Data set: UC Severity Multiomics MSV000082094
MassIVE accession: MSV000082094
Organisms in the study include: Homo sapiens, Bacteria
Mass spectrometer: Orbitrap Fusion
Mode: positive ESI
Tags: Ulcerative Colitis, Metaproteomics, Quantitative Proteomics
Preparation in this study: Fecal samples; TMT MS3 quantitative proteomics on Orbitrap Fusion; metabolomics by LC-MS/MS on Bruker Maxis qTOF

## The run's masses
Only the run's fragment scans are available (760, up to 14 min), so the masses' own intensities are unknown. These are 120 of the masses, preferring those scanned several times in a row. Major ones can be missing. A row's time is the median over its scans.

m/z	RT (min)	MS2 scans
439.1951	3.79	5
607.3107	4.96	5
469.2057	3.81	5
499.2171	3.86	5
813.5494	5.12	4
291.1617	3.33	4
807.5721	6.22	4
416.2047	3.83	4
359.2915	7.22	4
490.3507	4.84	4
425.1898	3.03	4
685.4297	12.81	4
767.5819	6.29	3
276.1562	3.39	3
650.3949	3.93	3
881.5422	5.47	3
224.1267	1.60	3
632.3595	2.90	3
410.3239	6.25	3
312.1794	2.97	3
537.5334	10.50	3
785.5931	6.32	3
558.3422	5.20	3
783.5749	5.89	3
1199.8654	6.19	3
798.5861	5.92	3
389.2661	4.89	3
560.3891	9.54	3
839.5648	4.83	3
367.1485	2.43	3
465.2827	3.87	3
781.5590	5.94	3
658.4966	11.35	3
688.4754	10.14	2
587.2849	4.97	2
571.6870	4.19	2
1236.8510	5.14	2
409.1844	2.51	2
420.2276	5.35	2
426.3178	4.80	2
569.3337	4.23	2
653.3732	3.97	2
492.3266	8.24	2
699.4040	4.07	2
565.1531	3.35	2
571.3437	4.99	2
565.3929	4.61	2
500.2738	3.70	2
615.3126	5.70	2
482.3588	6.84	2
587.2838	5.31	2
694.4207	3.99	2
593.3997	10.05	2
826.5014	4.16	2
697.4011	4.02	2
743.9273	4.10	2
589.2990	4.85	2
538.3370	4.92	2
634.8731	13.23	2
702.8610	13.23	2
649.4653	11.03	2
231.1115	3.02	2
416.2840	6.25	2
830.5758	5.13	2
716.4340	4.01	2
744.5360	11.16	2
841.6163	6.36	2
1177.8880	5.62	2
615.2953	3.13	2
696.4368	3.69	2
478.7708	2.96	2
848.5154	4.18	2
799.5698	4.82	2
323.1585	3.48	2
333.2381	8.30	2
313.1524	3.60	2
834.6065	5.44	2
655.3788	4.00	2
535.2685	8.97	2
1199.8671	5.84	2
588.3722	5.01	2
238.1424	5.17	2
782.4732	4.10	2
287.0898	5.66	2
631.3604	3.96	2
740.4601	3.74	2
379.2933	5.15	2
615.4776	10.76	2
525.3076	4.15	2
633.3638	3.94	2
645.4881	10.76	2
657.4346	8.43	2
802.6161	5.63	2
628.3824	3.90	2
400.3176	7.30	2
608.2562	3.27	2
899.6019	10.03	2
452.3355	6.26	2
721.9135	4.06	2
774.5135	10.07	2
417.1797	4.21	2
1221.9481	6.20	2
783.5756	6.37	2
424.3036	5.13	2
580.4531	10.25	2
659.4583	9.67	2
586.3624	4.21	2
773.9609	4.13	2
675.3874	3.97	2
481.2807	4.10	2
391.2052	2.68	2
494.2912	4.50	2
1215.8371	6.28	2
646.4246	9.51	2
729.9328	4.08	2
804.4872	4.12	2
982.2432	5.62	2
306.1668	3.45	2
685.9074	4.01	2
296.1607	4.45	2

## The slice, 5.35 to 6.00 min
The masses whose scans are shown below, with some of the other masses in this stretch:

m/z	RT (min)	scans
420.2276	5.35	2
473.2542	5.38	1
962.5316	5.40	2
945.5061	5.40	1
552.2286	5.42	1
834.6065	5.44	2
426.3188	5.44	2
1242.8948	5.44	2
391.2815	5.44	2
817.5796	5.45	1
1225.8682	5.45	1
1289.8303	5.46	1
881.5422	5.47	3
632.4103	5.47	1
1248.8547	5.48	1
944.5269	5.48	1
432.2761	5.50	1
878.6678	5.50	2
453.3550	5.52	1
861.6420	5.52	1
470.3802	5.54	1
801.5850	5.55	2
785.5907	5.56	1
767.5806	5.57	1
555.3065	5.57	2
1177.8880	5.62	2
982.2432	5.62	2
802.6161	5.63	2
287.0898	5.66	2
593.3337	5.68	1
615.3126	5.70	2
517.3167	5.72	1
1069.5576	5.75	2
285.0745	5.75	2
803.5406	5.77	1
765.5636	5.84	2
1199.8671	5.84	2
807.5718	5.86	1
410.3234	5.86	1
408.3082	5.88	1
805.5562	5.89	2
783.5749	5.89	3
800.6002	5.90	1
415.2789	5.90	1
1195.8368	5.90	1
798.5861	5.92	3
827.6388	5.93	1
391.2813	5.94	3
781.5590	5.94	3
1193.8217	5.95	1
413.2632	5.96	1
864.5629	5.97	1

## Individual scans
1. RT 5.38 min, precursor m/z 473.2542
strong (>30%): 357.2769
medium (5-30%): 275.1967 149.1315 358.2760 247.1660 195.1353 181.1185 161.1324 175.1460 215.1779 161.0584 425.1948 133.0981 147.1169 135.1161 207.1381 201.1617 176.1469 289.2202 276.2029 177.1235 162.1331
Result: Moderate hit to Ursodeoxycholic acid 3-sulfate, CC(CCC(=O)O)C1CCC2C3C(O)CC4CC(OS(=O)(=O)O)CCC4(C)C3CCC12C; C24H40O7S as [M+H]+. The formula is firmer than the structure.
Peak formulas, by exact mass: m/z 289.2202 C16H33O2S+; m/z 275.1967 C18H27O2+; m/z 247.1660 C16H23O2+; m/z 215.1779 C16H23+; m/z 207.1381 C13H19O2+; m/z 201.1617 C15H21+; m/z 195.1353 C12H19O2+; m/z 175.1460 C13H19+; m/z 161.1324 C12H17+; m/z 149.1315 C11H17+; m/z 147.1169 C11H15+; m/z 135.1161 C10H15+

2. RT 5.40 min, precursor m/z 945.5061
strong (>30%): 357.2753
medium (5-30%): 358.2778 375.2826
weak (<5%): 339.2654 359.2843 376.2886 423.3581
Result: Elutes with scan 1, and together they fit one molecule, C24H40O7S, as [M+H]+ there and [2M+H]+ here. The ion is then C48H81O14S2+.
Peak formulas, by exact mass: m/z 357.2753 C24H37O2+; m/z 339.2654 C24H35O+
Structure candidates for C24H40O7S [2M+H]+, most likely first: Ursodeoxycholic acid 3-sulfate, CC(CCC(=O)O)C1CCC2C3C(O)CC4CC(OS(=O)(=O)O)CCC4(C)C3CCC12C (0.13); CC(CCC(=O)O)C1CCC2C3CCC4CC(OS(=O)(=O)O)CCC4(C)C3CC(O)C12C (0.12); deoxycholic acid 12-sulfate, CC(CCC(=O)O)C1CCC2C3CCC4CC(O)CCC4(C)C3CC(OS(=O)(=O)O)C12C (0.06); Chenodeoxycholic acid sulfate, CC(CCC(=O)O)C1CCC2C3C(OS(=O)(=O)O)CC4CC(O)CCC4(C)C3CCC12C (0.04); other (0.65)

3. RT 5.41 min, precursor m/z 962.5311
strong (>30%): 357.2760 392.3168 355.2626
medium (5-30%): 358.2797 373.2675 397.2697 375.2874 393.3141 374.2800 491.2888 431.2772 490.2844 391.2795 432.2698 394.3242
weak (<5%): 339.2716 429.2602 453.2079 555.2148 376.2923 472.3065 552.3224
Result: Comes out with scan 1, and together they fit one molecule, C24H40O7S, as [M+H]+ there and [2M+NH4]+ here. So this ion is probably C48H84NO14S2+.
Peak formulas, by exact mass: m/z 397.2697 C26H37O3+; m/z 391.2795 C24H39O4+; m/z 374.2800 C27H36N+; m/z 357.2760 C24H37O2+; m/z 339.2716 C21H39OS+

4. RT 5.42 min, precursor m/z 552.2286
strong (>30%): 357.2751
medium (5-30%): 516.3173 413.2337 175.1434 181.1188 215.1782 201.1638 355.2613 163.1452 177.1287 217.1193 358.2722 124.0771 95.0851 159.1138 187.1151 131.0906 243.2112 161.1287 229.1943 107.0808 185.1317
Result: Low-mass fragments fit 95.0851 C7H11+. No formula scored well. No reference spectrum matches.

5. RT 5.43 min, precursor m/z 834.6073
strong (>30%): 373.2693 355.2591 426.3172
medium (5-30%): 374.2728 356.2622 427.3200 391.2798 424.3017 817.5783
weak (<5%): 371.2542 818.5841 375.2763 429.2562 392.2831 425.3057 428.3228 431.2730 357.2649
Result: Ion formula C48H84NO10+; adduct and structure open. (p = 0.97).
Peak formulas, by exact mass: m/z 817.5783 C48H81O10+ loss of NH3; m/z 426.3172 C24H44NO5+; m/z 424.3017 C24H42NO5+; m/z 391.2798 C24H39O4+; m/z 373.2693 C24H37O3+; m/z 371.2542 C24H35O3+; m/z 355.2591 C24H35O2+

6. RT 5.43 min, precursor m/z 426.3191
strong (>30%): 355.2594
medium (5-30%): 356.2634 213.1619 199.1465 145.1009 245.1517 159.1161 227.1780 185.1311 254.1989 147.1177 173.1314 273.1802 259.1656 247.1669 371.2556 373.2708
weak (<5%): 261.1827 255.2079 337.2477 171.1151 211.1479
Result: [M+NH4]+ of C24H40O5: cholic acid, CC(CCC(=O)O)C1CCC2C3C(O)CC4CC(O)CCC4(C)C3CC(O)C12C, or an isomer much like it. (p = 0.97).
Peak formulas, by exact mass: m/z 373.2708 C24H37O3+ loss of 2 H2O + NH3; m/z 355.2594 C24H35O2+; m/z 227.1780 C17H23+; m/z 213.1619 C16H21+; m/z 211.1479 C16H19+; m/z 199.1465 C15H19+; m/z 185.1311 C14H17+; m/z 173.1314 C13H17+; m/z 171.1151 C13H15+; m/z 159.1161 C12H15+; m/z 145.1009 C11H13+
Structure candidates for C24H40O5 [M+NH4]+, most likely first: cholic acid, CC(CCC(=O)O)C1CCC2C3C(O)CC4CC(O)CCC4(C)C3CC(O)C12C (0.25); Muricholic acid, CC(CCC(=O)O)C1CCC2C3C(O)C(O)C4CC(O)CCC4(C)C3CCC12C (0.10); CC(CCC(=O)O)C1C(O)CC2C3C(O)CC4CCCCC4(C)C3CC(O)C21C (0.07); CC(CCC(=O)O)C1CC(O)C2C3CCC4CC(O)CCC4(C)C3C(O)CC12C (0.05); 1,3,12-Trihydroxycholan-24-oic acid, CC(CCC(=O)O)C1CCC2C3CCC4CC(O)CC(O)C4(C)C3CC(O)C12C (0.04); other (0.49)

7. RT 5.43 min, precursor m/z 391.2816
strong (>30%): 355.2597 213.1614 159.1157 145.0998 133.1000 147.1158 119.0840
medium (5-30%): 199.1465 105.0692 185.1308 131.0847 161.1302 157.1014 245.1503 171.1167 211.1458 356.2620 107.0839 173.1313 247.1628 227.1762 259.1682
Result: Elutes with scan 6, and together they fit one molecule, C24H40O5, as [M+NH4]+ there and [M+H-H2O]+ here. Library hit: cholic acid; C24H40O5; [M+H-H2O]+; CC(CCC(=O)O)C1CCC2C3C(O)CC4CC(O)CCC4(C)C3CC(O)C12C.
Peak formulas, by exact mass: m/z 355.2597 C24H35O2+ loss of 2 H2O; m/z 259.1682 C17H23O2+; m/z 245.1503 C16H21O2+; m/z 227.1762 C17H23+; m/z 213.1614 C16H21+; m/z 211.1458 C16H19+; m/z 199.1465 C15H19+; m/z 185.1308 C14H17+; m/z 173.1313 C13H17+; m/z 171.1167 C13H15+; m/z 161.1302 C12H17+; m/z 159.1157 C12H15+; m/z 157.1014 C12H13+; m/z 147.1158 C11H15+; m/z 145.0998 C11H13+; m/z 133.1000 C10H13+; m/z 131.0847 C10H11+; m/z 119.0840 C9H11+; m/z 107.0839 C8H11+; m/z 105.0692 C8H9+

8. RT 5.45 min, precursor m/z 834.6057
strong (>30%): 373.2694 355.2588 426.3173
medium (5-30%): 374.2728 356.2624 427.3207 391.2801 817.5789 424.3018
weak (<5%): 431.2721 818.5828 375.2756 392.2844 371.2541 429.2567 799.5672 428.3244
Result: Comes out with scan 6, and the two masses fit one molecule, C24H40O5, as [M+NH4]+ there and [2M+NH4]+ here. So this ion is probably C48H84NO10+.
Peak formulas, by exact mass: m/z 817.5789 C48H81O10+ loss of NH3; m/z 426.3173 C24H44NO5+; m/z 424.3018 C24H42NO5+; m/z 391.2801 C24H39O4+; m/z 373.2694 C24H37O3+; m/z 355.2588 C24H35O2+

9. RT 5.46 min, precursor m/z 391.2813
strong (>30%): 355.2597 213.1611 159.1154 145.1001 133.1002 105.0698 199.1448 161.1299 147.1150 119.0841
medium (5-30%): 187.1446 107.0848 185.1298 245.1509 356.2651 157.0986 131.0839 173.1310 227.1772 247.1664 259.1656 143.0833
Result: Comes out with scan 6, and the two masses fit one molecule, C24H40O5, as [M+NH4]+ there and [M+H-H2O]+ here. Level 2: cholic acid | C24H40O5 | [M+H-H2O]+ | CC(CCC(=O)O)C1CCC2C3C(O)CC4CC(O)CCC4(C)C3CC(O)C12C The isomer CC(CCC(=O)O)C1CCC2(O)C3C(O)CC4CC(O)CCC4(C)C3CCC12C fits about as well.
Peak formulas, by exact mass: m/z 355.2597 C24H35O2+ loss of 2 H2O; m/z 259.1656 C17H23O2+; m/z 247.1664 C16H23O2+; m/z 245.1509 C16H21O2+; m/z 227.1772 C17H23+; m/z 213.1611 C16H21+; m/z 173.1310 C13H17+; m/z 159.1154 C12H15+; m/z 147.1150 C11H15+; m/z 145.1001 C11H13+; m/z 133.1002 C10H13+; m/z 131.0839 C10H11+; m/z 119.0841 C9H11+; m/z 107.0848 C8H11+; m/z 105.0698 C8H9+

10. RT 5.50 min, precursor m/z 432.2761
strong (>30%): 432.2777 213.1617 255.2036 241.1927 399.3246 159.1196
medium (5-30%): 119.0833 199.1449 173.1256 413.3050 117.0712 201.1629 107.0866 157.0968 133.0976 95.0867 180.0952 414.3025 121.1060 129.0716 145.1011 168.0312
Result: Best ion formula, uncertain: C18H42NO10+. The call may need more than this one scan.

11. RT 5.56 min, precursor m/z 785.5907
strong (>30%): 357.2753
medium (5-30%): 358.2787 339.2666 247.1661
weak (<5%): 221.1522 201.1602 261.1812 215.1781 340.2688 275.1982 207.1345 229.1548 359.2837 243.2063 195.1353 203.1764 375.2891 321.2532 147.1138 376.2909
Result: Ion formula C48H81O8+; adduct and structure open. (p = 1.00).
Peak formulas, by exact mass: m/z 357.2753 C24H37O2+; m/z 339.2666 C24H35O+; m/z 247.1661 C16H23O2+; m/z 221.1522 C14H21O2+

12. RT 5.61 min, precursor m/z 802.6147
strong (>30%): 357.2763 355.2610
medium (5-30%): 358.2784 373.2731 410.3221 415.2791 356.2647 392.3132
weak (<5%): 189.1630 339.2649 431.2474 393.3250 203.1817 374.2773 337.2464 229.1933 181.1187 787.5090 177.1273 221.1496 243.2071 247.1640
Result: Ion formula C48H84NO8+; adduct and structure open. This ion alone may not settle the call. (p = 0.94).
Peak formulas, by exact mass: m/z 415.2791 C26H39O4+; m/z 410.3221 C24H44NO4+; m/z 392.3132 C24H42NO3+; m/z 373.2731 C24H37O3+; m/z 357.2763 C24H37O2+; m/z 355.2610 C24H35O2+; m/z 339.2649 C24H35O+; m/z 189.1630 C14H21+

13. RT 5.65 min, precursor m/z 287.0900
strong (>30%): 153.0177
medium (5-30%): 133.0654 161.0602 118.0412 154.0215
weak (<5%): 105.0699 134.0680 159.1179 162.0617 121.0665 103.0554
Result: [M+H]+ of isosakuranetin (C16H14O5); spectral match. COc1ccc(C2CC(=O)c3c(O)cc(O)cc3O2)cc1.
Peak formulas, by exact mass: m/z 153.0177 C7H5O4+; m/z 133.0654 C9H9O+; m/z 105.0699 C8H9+

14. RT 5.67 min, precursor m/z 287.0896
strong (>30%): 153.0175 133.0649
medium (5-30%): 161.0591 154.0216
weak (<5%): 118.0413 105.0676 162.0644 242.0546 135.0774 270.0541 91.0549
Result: Neutral formula C16H14O5 ([M+H]+); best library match isosakuranetin, SMILES O1c2cc(O)cc(O)c2C(=O)CC1c1ccc(OC)cc1.
Peak formulas, by exact mass: m/z 161.0591 C10H9O2+; m/z 153.0175 C7H5O4+; m/z 133.0649 C9H9O+

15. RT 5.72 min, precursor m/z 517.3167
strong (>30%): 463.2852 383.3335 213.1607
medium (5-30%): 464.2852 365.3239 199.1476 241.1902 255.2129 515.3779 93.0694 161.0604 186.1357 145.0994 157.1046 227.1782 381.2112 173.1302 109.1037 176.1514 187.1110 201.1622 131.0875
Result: Ion formula C27H49O7S+; adduct and structure open. (p = 0.94).
Peak formulas, by exact mass: m/z 463.2852 C27H43O4S+ loss of 3 H2O; m/z 383.3335 C24H47OS+; m/z 365.3239 C24H45S+; m/z 255.2129 C16H31S+; m/z 227.1782 C17H23+; m/z 201.1622 C15H21+; m/z 199.1476 C15H19+; m/z 187.1110 C13H15O+; m/z 173.1302 C13H17+; m/z 157.1046 C9H17S+; m/z 145.0994 C11H13+; m/z 131.0875 C7H15S+; m/z 93.0694 C7H9+

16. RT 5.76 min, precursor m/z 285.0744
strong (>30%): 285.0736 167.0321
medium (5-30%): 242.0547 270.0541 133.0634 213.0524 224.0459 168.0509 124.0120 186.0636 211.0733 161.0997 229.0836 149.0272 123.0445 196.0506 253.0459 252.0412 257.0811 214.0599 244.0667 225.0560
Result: Likely formula C16H12O5 ([M+H]+, ion C16H13O5+). (p = 0.89).
Peak formulas, by exact mass: m/z 285.0736 precursor; m/z 257.0811 C15H13O4+ loss of CO; m/z 253.0459 C15H9O4+ loss of CH4O; m/z 229.0836 C14H13O3+ loss of C2O2; m/z 213.0524 C13H9O3+ loss of C3H4O2; m/z 211.0733 C14H11O2+ loss of C2H2O3; m/z 167.0321 C8H7O4+; m/z 133.0634 C9H9O+; m/z 123.0445 C7H7O2+
Structure candidates for C16H12O5 [M+H]+, most likely first: Prunetin, COc1cc(O)c2c(=O)c(-c3ccc(O)cc3)coc2c1 (0.28); biochanin A, COc1ccc(-c2coc3cc(O)cc(O)c3c2=O)cc1 (0.08); other (0.64)

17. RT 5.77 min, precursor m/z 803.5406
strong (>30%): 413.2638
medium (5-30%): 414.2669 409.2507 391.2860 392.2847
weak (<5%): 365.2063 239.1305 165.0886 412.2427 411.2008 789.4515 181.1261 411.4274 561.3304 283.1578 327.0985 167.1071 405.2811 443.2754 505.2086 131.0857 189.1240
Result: Ion formula C48H76NaO8+; adduct and structure open. (p = 1.00)

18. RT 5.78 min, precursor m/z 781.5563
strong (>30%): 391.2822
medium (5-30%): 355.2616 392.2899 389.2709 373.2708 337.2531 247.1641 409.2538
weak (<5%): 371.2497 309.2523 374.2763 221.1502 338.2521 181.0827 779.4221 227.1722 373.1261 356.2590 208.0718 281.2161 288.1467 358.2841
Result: Ion formula C48H77O8+; adduct and structure open. (p = 0.99). Likely class: Steroids and steroid derivatives.
Peak formulas, by exact mass: m/z 391.2822 C24H39O4+; m/z 373.2708 C24H37O3+; m/z 355.2616 C24H35O2+; m/z 337.2531 C24H33O+

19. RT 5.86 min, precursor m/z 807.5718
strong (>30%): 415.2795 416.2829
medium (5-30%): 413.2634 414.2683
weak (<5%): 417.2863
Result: Ion formula C48H80NaO8+; adduct and structure open. (p = 1.00)

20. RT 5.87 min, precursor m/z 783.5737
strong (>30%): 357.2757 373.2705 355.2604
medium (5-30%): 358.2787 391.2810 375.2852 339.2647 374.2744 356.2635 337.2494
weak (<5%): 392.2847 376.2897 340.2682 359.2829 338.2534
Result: [M+H]+ of C48H78O8; a weak lead is CC(CCC(=O)O)C1CCC2C3C(O)CC4CC(OC(=O)CCC(C)C5CCC6C7C(O)CC8CC(O)CCC8(C)C7CC(O)C56C)CCC4(C)C3CCC12C or something close to it. (p = 0.51).
Peak formulas, by exact mass: m/z 391.2810 C24H39O4+; m/z 375.2852 C24H39O3+; m/z 373.2705 C24H37O3+; m/z 357.2757 C24H37O2+; m/z 355.2604 C24H35O2+; m/z 339.2647 C24H35O+; m/z 337.2494 C24H33O+
Structure candidates for C48H78O8 [M+H]+, most likely first: CC(CCC(=O)O)C1CCC2C3C(O)CC4CC(OC(=O)CCC(C)C5CCC6C7C(O)CC8CC(O)CCC8(C)C7CC(O)C56C)CCC4(C)C3CCC12C (0.38); CC(CCC(=O)OC1CCC2(C)C(C1)CC(O)C1C2CC(O)C2(C)C(C(C)CCC(=O)O)CCC12)C1CCC2C3CCC4CC(O)CCC4(C)C3CC(O)C12C (0.10); CC(CCC(=O)OC1CCC2(C)C(C1)CC(O)C1C2CC(O)C2(C)C(C(C)CCC(=O)O)CCC12)C1CCC2C3C(O)CC4CC(O)CCC4(C)C3CCC12C (0.07); other (0.45)

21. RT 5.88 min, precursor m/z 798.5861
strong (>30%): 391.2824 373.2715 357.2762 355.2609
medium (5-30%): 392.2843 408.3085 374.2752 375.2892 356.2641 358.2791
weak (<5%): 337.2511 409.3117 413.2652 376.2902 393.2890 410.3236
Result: Ion formula C48H80NO8+; adduct and structure open. This ion alone may not settle the call. (p = 0.91).
Peak formulas, by exact mass: m/z 408.3085 C24H42NO4+; m/z 391.2824 C24H39O4+; m/z 375.2892 C24H39O3+; m/z 373.2715 C24H37O3+; m/z 357.2762 C24H37O2+; m/z 355.2609 C24H35O2+; m/z 337.2511 C24H33O+

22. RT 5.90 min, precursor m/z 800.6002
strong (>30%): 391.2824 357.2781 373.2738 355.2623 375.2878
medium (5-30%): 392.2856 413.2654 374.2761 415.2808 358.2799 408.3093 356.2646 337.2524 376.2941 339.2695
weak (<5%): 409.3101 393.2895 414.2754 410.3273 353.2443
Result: Elutes with scan 20, and the two masses fit one molecule, C48H78O8, as [M+H]+ there and [M+NH4]+ here. So this ion is probably C48H82NO8+.
Peak formulas, by exact mass: m/z 415.2808 C26H39O4+; m/z 413.2654 C26H37O4+; m/z 408.3093 C24H42NO4+; m/z 391.2824 C24H39O4+; m/z 375.2878 C24H39O3+; m/z 357.2781 C24H37O2+; m/z 355.2623 C24H35O2+; m/z 337.2524 C24H33O+

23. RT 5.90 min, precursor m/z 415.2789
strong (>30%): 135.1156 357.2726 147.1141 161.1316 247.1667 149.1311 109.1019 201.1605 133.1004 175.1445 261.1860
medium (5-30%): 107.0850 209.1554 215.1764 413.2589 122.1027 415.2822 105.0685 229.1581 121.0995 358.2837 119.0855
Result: Ion formula C24H40NaO4+; adduct and structure open. (p = 1.00).
Peak formulas, by exact mass: m/z 415.2822 precursor; m/z 357.2726 C22H38NaO2+ loss of C2H2O2; m/z 229.1581 C16H21O+; m/z 161.1316 C12H17+; m/z 149.1311 C11H17+; m/z 135.1156 C10H15+; m/z 133.1004 C10H13+; m/z 121.0995 C9H13+; m/z 119.0855 C9H11+; m/z 109.1019 C8H13+; m/z 107.0850 C8H11+; m/z 105.0685 C8H9+

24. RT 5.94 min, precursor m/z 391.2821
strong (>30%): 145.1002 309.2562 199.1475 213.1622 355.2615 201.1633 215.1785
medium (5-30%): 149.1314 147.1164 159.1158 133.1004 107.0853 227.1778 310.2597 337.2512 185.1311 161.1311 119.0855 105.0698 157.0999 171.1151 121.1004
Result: [M+H]+, C24H38O4, CC(CCC(=O)O)C1CCC2C3CCC4CC(O)CCC4(C)C3CC(=O)C12C, 12-Ketolithocholic acid [level 2].
Peak formulas, by exact mass: m/z 355.2615 C24H35O2+ loss of 2 H2O; m/z 337.2512 C24H33O+ loss of 3 H2O; m/z 309.2562 C23H33+; m/z 227.1778 C17H23+; m/z 215.1785 C16H23+; m/z 213.1622 C16H21+; m/z 201.1633 C15H21+; m/z 199.1475 C15H19+; m/z 185.1311 C14H17+; m/z 171.1151 C13H15+; m/z 161.1311 C12H17+; m/z 159.1158 C12H15+; m/z 157.0999 C12H13+; m/z 149.1314 C11H17+; m/z 147.1164 C11H15+; m/z 145.1002 C11H13+; m/z 133.1004 C10H13+; m/z 121.1004 C9H13+; m/z 119.0855 C9H11+; m/z 107.0853 C8H11+; m/z 105.0698 C8H9+

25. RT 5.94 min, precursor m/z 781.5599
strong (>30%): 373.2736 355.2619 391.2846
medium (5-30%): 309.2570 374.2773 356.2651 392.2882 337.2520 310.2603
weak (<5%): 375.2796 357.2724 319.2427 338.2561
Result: Elutes with scan 24, and together they fit one molecule, C24H38O4, as [M+H]+ there and [2M+H]+ here. That would make the ion C48H77O8+.
Peak formulas, by exact mass: m/z 391.2846 C24H39O4+; m/z 373.2736 C24H37O3+; m/z 355.2619 C24H35O2+; m/z 337.2520 C24H33O+; m/z 309.2570 C23H33+

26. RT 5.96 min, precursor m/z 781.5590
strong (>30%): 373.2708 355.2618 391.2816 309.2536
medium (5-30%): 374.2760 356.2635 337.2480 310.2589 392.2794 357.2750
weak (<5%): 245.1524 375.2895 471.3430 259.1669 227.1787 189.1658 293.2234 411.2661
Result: Comes out with scan 24, and the two masses fit one molecule, C24H38O4, as [M+H]+ there and [2M+H]+ here. The ion is then C48H77O8+.
Peak formulas, by exact mass: m/z 391.2816 C24H39O4+; m/z 373.2708 C24H37O3+; m/z 357.2750 C24H37O2+; m/z 355.2618 C24H35O2+; m/z 337.2480 C24H33O+; m/z 309.2536 C23H33+

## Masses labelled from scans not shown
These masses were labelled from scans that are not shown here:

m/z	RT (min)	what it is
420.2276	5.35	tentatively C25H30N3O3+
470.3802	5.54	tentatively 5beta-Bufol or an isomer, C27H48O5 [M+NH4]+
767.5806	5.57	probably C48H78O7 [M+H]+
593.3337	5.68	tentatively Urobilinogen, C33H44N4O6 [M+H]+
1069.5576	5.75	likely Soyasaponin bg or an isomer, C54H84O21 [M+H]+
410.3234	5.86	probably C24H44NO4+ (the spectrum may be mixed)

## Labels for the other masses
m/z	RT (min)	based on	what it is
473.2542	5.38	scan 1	tentatively Ursodeoxycholic acid 3-sulfate or an isomer, C24H40O7S [M+H]+
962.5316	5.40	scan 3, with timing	probably [2M+NH4]+ of the molecule that gives 473.2542 (tentatively Ursodeoxycholic acid 3-sulfate or an isomer)
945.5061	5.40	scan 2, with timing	probably [2M+H]+ of the molecule that gives 473.2542 (tentatively Ursodeoxycholic acid 3-sulfate or an isomer)
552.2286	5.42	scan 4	unlabelled
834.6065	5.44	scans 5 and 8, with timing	probably [2M+NH4]+ of the molecule that gives 426.3188 (cholic acid or an isomer)
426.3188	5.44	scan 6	cholic acid or an isomer, C24H40O5 [M+NH4]+
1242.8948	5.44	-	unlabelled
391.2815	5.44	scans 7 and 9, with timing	probably [M+H-H2O]+ of the molecule that gives 426.3188 (cholic acid or an isomer)
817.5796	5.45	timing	probably [2M+H]+ of the molecule that gives 426.3188 (cholic acid or an isomer)
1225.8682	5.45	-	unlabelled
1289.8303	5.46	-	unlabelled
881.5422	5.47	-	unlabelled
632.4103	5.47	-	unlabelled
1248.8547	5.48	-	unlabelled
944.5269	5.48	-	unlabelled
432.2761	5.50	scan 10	tentatively C18H42NO10+
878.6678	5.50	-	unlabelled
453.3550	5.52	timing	probably [M+H]+ of the molecule that gives 470.3802 (tentatively 5beta-Bufol or an isomer)
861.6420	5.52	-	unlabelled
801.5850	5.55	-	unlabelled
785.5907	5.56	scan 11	C48H81O8+
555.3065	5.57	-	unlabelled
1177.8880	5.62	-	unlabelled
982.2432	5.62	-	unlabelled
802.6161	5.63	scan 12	probably C48H84NO8+
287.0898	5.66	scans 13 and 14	putatively isosakuranetin, C16H14O5 [M+H]+
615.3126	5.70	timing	probably [M+Na]+ of the molecule that gives 593.3337 (tentatively Urobilinogen)
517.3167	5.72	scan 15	C27H49O7S+
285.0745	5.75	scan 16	probably C16H12O5 [M+H]+
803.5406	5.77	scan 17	C48H76NaO8+
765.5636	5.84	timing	probably [M+H-H2O]+ of the molecule that gives 783.5749 (C48H78O8)
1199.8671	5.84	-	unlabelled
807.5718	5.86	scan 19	C48H80NaO8+
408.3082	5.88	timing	probably [M+NH4]+ of the molecule that gives 391.2813 (putatively 12-Ketolithocholic acid)
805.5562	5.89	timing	probably [M+Na]+ of the molecule that gives 783.5749 (C48H78O8)
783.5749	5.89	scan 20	tentatively CC(CCC(=O)O)C1CCC2C3C(O)CC4CC(OC(=O)CCC(C)C5CCC6C7C(O)CC8CC(O)CCC8(C)C7CC(O)C56C)CCC4(C)C3CCC12C or an isomer, C48H78O8 [M+H]+
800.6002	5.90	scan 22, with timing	probably [M+NH4]+ of the molecule that gives 783.5749 (C48H78O8)
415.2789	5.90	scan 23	C24H40NaO4+
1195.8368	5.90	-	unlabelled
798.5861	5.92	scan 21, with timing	probably [2M+NH4]+ of the molecule that gives 391.2813 (putatively 12-Ketolithocholic acid)
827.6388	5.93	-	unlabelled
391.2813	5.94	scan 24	putatively 12-Ketolithocholic acid, C24H38O4 [M+H]+
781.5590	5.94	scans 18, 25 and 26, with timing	probably [2M+H]+ of the molecule that gives 391.2813 (putatively 12-Ketolithocholic acid)
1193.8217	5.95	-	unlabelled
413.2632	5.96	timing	probably [M+Na]+ of the molecule that gives 391.2813 (putatively 12-Ketolithocholic acid)
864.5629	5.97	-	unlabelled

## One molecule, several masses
- At 5.38 min, 3 masses probably come from one molecule, tentatively Ursodeoxycholic acid 3-sulfate or an isomer (C24H40O7S): 473.2542 [M+H]+, 945.5061 [2M+H]+ and 962.5316 [2M+NH4]+.
- At 5.44 min, 4 masses probably come from one molecule, cholic acid or an isomer (C24H40O5): 426.3188 [M+NH4]+, 391.2815 [M+H-H2O]+, 817.5796 [2M+H]+ and 834.6065 [2M+NH4]+.
- At 5.54 min, 2 masses probably come from one molecule, tentatively 5beta-Bufol or an isomer (C27H48O5): 470.3802 [M+NH4]+ and 453.3550 [M+H]+.
- At 5.68 min, 2 masses probably come from one molecule, tentatively Urobilinogen (C33H44N4O6): 593.3337 [M+H]+ and 615.3126 [M+Na]+.
- At 5.89 min, 4 masses probably come from one molecule, tentatively CC(CCC(=O)O)C1CCC2C3C(O)CC4CC(OC(=O)CCC(C)C5CCC6C7C(O)CC8CC(O)CCC8(C)C7CC(O)C56C)CCC4(C)C3CCC12C or an isomer (C48H78O8): 783.5749 [M+H]+, 805.5562 [M+Na]+, 800.6002 [M+NH4]+ and 765.5636 [M+H-H2O]+.
- At 5.94 min, 5 masses probably come from one molecule, putatively 12-Ketolithocholic acid (C24H38O4): 391.2813 [M+H]+, 413.2632 [M+Na]+, 408.3082 [M+NH4]+, 781.5590 [2M+H]+ and 798.5861 [2M+NH4]+.